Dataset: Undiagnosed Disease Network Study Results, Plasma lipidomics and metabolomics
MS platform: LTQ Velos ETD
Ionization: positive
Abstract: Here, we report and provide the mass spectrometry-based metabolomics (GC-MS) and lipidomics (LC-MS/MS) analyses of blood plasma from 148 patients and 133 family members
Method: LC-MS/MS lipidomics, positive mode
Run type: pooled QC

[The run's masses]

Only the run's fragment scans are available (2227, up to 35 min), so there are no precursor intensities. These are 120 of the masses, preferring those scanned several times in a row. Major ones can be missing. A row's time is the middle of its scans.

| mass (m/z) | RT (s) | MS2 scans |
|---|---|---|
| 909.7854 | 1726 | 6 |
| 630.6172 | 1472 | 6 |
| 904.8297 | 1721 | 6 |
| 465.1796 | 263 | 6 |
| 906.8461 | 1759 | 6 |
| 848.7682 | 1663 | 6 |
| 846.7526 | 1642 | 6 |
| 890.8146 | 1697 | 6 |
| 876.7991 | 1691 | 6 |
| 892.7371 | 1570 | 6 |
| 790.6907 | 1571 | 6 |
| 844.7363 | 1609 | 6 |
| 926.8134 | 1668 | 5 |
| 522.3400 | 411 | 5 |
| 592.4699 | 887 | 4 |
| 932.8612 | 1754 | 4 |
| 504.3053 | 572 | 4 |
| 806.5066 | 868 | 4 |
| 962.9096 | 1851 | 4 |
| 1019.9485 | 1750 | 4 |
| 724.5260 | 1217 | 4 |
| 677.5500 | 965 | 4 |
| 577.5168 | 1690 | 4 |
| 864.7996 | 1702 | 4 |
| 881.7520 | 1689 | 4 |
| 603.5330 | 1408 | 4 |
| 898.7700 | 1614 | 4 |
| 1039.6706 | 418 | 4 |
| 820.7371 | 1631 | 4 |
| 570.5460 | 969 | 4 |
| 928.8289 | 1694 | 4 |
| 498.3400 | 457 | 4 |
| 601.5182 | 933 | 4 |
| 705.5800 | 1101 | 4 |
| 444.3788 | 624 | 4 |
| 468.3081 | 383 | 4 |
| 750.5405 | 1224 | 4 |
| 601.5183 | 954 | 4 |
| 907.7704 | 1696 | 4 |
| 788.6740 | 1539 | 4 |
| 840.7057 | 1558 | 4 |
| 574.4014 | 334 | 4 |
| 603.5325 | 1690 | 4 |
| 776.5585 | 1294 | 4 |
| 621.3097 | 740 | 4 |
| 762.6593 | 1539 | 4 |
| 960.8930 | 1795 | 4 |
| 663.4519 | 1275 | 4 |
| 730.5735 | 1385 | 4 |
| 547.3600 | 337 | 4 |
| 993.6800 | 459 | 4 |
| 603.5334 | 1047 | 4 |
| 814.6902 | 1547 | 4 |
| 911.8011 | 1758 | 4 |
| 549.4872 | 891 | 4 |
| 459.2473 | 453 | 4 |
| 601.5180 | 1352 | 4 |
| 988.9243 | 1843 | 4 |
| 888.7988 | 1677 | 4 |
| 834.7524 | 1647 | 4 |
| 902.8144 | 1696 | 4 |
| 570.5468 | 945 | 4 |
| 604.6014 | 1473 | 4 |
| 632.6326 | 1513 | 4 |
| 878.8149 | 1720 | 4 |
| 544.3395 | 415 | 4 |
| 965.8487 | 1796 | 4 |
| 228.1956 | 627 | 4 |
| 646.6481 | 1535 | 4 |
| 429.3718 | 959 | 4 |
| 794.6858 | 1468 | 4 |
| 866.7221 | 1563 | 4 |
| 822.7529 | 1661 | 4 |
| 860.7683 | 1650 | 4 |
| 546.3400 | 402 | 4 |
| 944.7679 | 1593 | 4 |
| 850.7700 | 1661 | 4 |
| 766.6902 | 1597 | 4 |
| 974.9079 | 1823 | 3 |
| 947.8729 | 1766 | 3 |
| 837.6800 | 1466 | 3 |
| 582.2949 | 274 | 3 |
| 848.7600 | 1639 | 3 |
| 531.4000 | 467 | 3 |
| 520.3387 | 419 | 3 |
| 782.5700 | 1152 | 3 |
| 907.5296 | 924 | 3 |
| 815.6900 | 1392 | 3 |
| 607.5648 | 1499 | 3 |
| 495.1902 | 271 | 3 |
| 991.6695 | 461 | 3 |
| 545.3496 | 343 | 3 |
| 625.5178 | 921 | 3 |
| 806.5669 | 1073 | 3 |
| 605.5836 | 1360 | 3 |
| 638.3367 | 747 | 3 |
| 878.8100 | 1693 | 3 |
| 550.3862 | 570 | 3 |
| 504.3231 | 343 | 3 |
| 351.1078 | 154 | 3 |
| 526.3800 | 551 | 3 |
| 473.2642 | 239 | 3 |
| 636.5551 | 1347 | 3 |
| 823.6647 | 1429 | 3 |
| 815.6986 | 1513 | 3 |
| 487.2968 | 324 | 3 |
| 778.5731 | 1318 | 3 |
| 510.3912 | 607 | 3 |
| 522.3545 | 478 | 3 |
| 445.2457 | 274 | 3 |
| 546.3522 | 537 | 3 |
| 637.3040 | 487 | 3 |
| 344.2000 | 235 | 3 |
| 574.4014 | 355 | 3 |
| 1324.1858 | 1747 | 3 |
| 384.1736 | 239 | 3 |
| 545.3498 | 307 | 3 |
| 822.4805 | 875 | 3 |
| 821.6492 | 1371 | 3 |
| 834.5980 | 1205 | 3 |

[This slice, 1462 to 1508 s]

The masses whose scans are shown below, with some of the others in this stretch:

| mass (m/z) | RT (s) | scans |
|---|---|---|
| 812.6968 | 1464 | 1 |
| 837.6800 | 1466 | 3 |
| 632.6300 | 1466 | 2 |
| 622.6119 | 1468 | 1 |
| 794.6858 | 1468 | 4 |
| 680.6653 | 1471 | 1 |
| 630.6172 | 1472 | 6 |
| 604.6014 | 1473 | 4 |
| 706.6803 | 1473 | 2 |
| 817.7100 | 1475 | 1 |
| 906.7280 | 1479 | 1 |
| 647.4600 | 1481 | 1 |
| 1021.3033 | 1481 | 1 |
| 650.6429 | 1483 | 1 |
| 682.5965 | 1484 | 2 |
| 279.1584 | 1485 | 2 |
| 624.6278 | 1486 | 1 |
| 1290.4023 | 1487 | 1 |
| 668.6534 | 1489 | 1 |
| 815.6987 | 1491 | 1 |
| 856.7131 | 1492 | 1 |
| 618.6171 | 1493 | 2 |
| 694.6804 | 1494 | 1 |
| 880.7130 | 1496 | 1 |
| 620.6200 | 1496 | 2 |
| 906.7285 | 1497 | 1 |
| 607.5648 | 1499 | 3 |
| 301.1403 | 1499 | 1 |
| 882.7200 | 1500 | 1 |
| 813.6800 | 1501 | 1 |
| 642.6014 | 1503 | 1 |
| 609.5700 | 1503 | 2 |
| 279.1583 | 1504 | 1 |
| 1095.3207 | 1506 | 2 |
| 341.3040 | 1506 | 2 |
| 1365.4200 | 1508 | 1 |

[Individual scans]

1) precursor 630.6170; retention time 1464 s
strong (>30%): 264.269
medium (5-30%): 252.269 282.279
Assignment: Tentatively the lipid Cer 42:2;O2 (C42H81NO3, [M+H-H2O]+).
Peaks:
252.269 C17H34N+
264.269 C18H34N+
282.279 C18H36NO+

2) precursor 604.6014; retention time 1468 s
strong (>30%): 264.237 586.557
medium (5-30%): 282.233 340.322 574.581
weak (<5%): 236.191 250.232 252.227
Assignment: Composition C40H78NO2+; not identified further. A better scan would help confirm this. Much of the strong signal is not assigned to this ion.

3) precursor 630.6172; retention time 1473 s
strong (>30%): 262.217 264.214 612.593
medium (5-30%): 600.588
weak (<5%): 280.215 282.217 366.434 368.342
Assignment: Best ion formula, uncertain: C42H80NO2+. A better scan would help confirm this. Much of the strong signal is not assigned to this ion.

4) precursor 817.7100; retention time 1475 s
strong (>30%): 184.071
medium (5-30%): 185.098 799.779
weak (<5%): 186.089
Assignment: Best ion formula, uncertain: C47H98N2O6P+. A better scan would help confirm this. Much of the strong signal is not assigned to this ion.

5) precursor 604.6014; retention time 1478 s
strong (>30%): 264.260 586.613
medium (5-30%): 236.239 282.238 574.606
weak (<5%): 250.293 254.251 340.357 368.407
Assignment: Best ion formula, uncertain: C40H78NO2+. Much of the strong signal is not assigned to this ion.

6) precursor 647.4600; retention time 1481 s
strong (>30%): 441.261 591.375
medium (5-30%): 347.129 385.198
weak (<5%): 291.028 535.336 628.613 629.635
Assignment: Best ion formula, uncertain: C42H64O3P+. A better scan would help confirm this.

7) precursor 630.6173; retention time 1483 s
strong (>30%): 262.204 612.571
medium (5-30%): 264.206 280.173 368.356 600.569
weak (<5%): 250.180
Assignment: Composition C42H80NO2+; not identified further. A better scan would help confirm this. Much of the strong signal is not assigned to this ion.

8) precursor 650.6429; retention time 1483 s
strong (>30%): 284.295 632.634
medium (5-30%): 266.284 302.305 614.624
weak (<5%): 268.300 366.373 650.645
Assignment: Tentatively the lipid Cer 42:1;O2 (C42H83NO3, [M+H]+).
Peaks:
266.284 C18H36N+
284.295 C18H38NO+
302.305 C18H40NO2+
614.624 C42H80NO+ (2 H2O lost)
632.634 C42H82NO2+ (H2O lost)
650.645 C42H84NO3+ (precursor)

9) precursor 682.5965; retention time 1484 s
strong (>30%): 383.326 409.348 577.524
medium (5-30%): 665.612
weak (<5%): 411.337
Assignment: Composition C41H80NO6+; not identified further. A better scan would help confirm this.

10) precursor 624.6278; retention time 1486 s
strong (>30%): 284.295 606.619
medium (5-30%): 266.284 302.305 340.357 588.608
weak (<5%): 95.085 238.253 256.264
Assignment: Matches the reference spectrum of Cer 40:0;O2: C40H81NO3, ion [M+H]+. Sum composition; the individual chains are not resolved.
Peaks:
95.085 C7H11+
238.253 C16H32N+
256.264 C16H34NO+
266.284 C18H36N+
284.295 C18H38NO+
302.305 C18H40NO2+
340.357 C22H46NO+
588.608 C40H78NO+ (2 H2O lost)
606.619 C40H80NO2+ (H2O lost)

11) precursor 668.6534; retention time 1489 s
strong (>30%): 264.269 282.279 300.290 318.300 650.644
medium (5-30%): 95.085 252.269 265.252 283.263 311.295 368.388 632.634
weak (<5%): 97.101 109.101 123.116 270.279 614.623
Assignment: Probably Cer 42:0;O3, C42H85NO4, as [M+H]+.
Peaks:
95.085 C7H11+
252.269 C17H34N+
264.269 C18H34N+
265.252 C18H33O+
270.279 C17H36NO+
282.279 C18H36NO+
283.263 C18H35O2+
300.290 C18H38NO2+
311.295 C20H39O2+
318.300 C18H40NO3+
368.388 C24H50NO+
632.634 C42H82NO2+ (2 H2O lost)
650.644 C42H84NO3+ (H2O lost)

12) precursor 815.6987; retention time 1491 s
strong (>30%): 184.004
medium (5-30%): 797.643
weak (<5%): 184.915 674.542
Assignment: Best ion formula, uncertain: C47H96N2O6P+.

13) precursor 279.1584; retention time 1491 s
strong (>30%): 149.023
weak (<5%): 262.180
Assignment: Ion C16H23O4+, likely [M+H]+ of C16H22O4; structure open.
Ranked candidates for C16H22O4 [M+H]+:
Dibutyl phthalate, CCCCOC(=O)c1ccccc1C(=O)OCCCC, p=0.27
Diisobutyl phthalate, CC(C)COC(=O)c1ccccc1C(=O)OCC(C)C, p=0.07
Octyl hydrogen phthalate, CCCCCCCCOC(=O)c1ccccc1C(=O)O, p=0.07
not listed, p=0.59
Peaks:
149.023 C8H5O3+ (C8H18O lost)

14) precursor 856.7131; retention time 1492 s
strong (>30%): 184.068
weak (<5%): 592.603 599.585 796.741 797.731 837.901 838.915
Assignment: Best ion formula, uncertain: C50H99NO7P+. A better scan would help confirm this. Much of the strong signal is not assigned to this ion.

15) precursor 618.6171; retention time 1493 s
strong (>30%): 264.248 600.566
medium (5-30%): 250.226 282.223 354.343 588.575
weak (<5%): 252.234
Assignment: Composition C41H80NO2+; not identified further. A better scan would help confirm this. Much of the strong signal is not assigned to this ion.

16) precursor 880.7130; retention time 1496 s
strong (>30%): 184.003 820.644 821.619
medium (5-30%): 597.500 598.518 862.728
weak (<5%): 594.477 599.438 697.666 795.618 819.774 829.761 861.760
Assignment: Probably PC O-44:4, C52H98NO7P, as [M+H]+. A better scan would help confirm this.
Peaks:
597.500 C36H70O4P+
598.518 C39H68NO3+

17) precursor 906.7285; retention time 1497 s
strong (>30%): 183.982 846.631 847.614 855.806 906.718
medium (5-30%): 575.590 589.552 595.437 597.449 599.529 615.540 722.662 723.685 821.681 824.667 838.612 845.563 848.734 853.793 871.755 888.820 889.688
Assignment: Best ion formula, uncertain: C54H101NO7P+. A better scan would help confirm this. Much of the strong signal is not assigned to this ion.

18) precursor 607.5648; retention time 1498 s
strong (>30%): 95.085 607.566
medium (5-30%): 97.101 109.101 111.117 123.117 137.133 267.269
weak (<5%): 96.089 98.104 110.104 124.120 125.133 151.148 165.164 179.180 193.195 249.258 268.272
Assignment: Composition C39H75O4+; not identified further. Class: Glycerolipids.
Peaks:
95.085 C7H11+
97.101 C7H13+
109.101 C8H13+
111.117 C8H15+
123.117 C9H15+
125.133 C9H17+
137.133 C10H17+
151.148 C11H19+
165.164 C12H21+
249.258 C18H33+
267.269 C18H35O+
607.566 C39H75O4+ (precursor)

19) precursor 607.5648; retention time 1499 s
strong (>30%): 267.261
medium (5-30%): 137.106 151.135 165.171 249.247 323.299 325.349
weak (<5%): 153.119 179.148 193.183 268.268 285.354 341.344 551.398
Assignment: Composition C39H75O4+; not identified further. A better scan would help confirm this.

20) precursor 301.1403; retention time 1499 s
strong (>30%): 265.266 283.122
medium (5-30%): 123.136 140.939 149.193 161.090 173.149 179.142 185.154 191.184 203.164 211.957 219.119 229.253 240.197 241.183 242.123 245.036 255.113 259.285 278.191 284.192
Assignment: Composition C16H22NaO4+; not identified further. This ion alone may not settle the call. Much of the strong signal is not assigned to this ion.

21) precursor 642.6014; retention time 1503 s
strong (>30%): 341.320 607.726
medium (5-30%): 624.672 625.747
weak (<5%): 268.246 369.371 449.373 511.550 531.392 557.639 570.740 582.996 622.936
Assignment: Best ion formula, uncertain: C39H80NO5+.

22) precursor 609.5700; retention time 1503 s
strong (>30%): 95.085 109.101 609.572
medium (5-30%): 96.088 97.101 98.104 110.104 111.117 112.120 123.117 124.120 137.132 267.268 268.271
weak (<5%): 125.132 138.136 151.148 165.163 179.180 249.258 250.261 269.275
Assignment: Fragments with one fitting formula: 151.148 C11H19+, 137.132 C10H17+, 125.132 C9H17+, 123.117 C9H15+, 111.117 C8H15+, 109.101 C8H13+, 97.101 C7H13+, 95.085 C7H11+. Formula candidates: C41H73N2O+ 0.17. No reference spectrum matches.

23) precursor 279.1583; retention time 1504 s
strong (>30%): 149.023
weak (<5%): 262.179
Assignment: Ion C16H23O4+, likely [M+H]+ of C16H22O4; structure open.
Ranked candidates for C16H22O4 [M+H]+:
Dibutyl phthalate, CCCCOC(=O)c1ccccc1C(=O)OCCCC, p=0.27
Diisobutyl phthalate, CC(C)COC(=O)c1ccccc1C(=O)OCC(C)C, p=0.07
Octyl hydrogen phthalate, CCCCCCCCOC(=O)c1ccccc1C(=O)O, p=0.07
not listed, p=0.59
Peaks:
149.023 C8H5O3+ (C8H18O lost)

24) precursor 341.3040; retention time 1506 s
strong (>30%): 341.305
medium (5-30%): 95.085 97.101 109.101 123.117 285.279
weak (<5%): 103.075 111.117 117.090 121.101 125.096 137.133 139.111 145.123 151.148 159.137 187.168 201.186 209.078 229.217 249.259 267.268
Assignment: Probably MG 18:0, C21H42O4, as [M+H-H2O]+.
Peaks:
95.085 C7H11+
97.101 C7H13+
103.075 C5H11O2+
109.101 C8H13+
111.117 C8H15+
117.090 C6H13O2+
121.101 C9H13+
123.117 C9H15+
125.096 C8H13O+
137.133 C10H17+
139.111 C9H15O+
145.123 C8H17O2+ (C13H24O lost)
151.148 C11H19+ (C10H22O3 lost)
159.137 C9H19O2+ (C12H22O lost)
267.268 C18H35O+ (C3H6O2 lost)
285.279 C18H37O2+ (C3H4O lost)
341.305 C21H41O3+ (precursor)

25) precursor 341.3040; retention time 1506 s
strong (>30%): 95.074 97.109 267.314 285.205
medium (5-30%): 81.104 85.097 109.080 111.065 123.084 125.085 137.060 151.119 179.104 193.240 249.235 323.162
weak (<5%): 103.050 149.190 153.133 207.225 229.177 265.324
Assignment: Composition C21H41O3+; not identified further. A better scan would help confirm this. Much of the strong signal is not assigned to this ion.

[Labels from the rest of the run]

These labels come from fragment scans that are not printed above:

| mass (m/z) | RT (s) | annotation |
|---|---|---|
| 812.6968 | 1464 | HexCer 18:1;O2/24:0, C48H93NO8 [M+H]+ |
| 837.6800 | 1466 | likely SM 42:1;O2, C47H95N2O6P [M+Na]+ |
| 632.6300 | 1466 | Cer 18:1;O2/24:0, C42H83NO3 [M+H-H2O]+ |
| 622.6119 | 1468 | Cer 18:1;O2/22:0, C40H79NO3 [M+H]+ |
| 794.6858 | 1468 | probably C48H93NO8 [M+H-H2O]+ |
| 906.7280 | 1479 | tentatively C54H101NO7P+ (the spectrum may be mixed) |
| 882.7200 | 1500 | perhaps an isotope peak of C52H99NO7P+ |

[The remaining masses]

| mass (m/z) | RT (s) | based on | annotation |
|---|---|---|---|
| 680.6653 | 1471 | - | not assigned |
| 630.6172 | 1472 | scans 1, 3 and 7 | tentatively Cer 42:2;O2, C42H81NO3 [M+H-H2O]+ |
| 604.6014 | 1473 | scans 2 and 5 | probably C40H78NO2+ (the spectrum may be mixed) |
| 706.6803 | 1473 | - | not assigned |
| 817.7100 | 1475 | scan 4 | tentatively C47H98N2O6P+ (the spectrum may be mixed) |
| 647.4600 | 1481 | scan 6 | tentatively C42H64O3P+ |
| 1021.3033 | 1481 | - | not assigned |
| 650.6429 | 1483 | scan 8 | tentatively Cer 42:1;O2, C42H83NO3 [M+H]+ |
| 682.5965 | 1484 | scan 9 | probably C41H80NO6+ |
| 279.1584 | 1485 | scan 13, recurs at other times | probably C16H22O4 [M+H]+ (perhaps background, or a peak's tail) |
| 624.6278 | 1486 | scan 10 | putatively Cer 40:0;O2, C40H81NO3 [M+H]+ |
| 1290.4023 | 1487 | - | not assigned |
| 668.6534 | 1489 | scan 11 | likely Cer 42:0;O3, C42H85NO4 [M+H]+ |
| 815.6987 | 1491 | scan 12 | tentatively C47H96N2O6P+ |
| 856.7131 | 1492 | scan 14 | tentatively C50H99NO7P+ (the spectrum may be mixed) |
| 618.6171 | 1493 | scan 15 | probably C41H80NO2+ (the spectrum may be mixed) |
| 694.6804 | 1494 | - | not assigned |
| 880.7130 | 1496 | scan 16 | likely PC O-44:4, C52H98NO7P [M+H]+ |
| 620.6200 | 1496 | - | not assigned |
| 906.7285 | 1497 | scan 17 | tentatively C54H101NO7P+ (the spectrum may be mixed) |
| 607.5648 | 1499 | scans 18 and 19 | C39H75O4+ |
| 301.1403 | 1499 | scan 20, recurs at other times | probably C16H22NaO4+ (the spectrum may be mixed) (perhaps background, or a peak's tail) |
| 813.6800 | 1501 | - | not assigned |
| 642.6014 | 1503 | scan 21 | tentatively C39H80NO5+ |
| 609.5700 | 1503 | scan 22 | not assigned |
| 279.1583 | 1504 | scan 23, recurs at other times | probably C16H22O4 [M+H]+ (perhaps background, or a peak's tail) |
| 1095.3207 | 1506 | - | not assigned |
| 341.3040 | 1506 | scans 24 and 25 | likely MG 18:0, C21H42O4 [M+H-H2O]+ |
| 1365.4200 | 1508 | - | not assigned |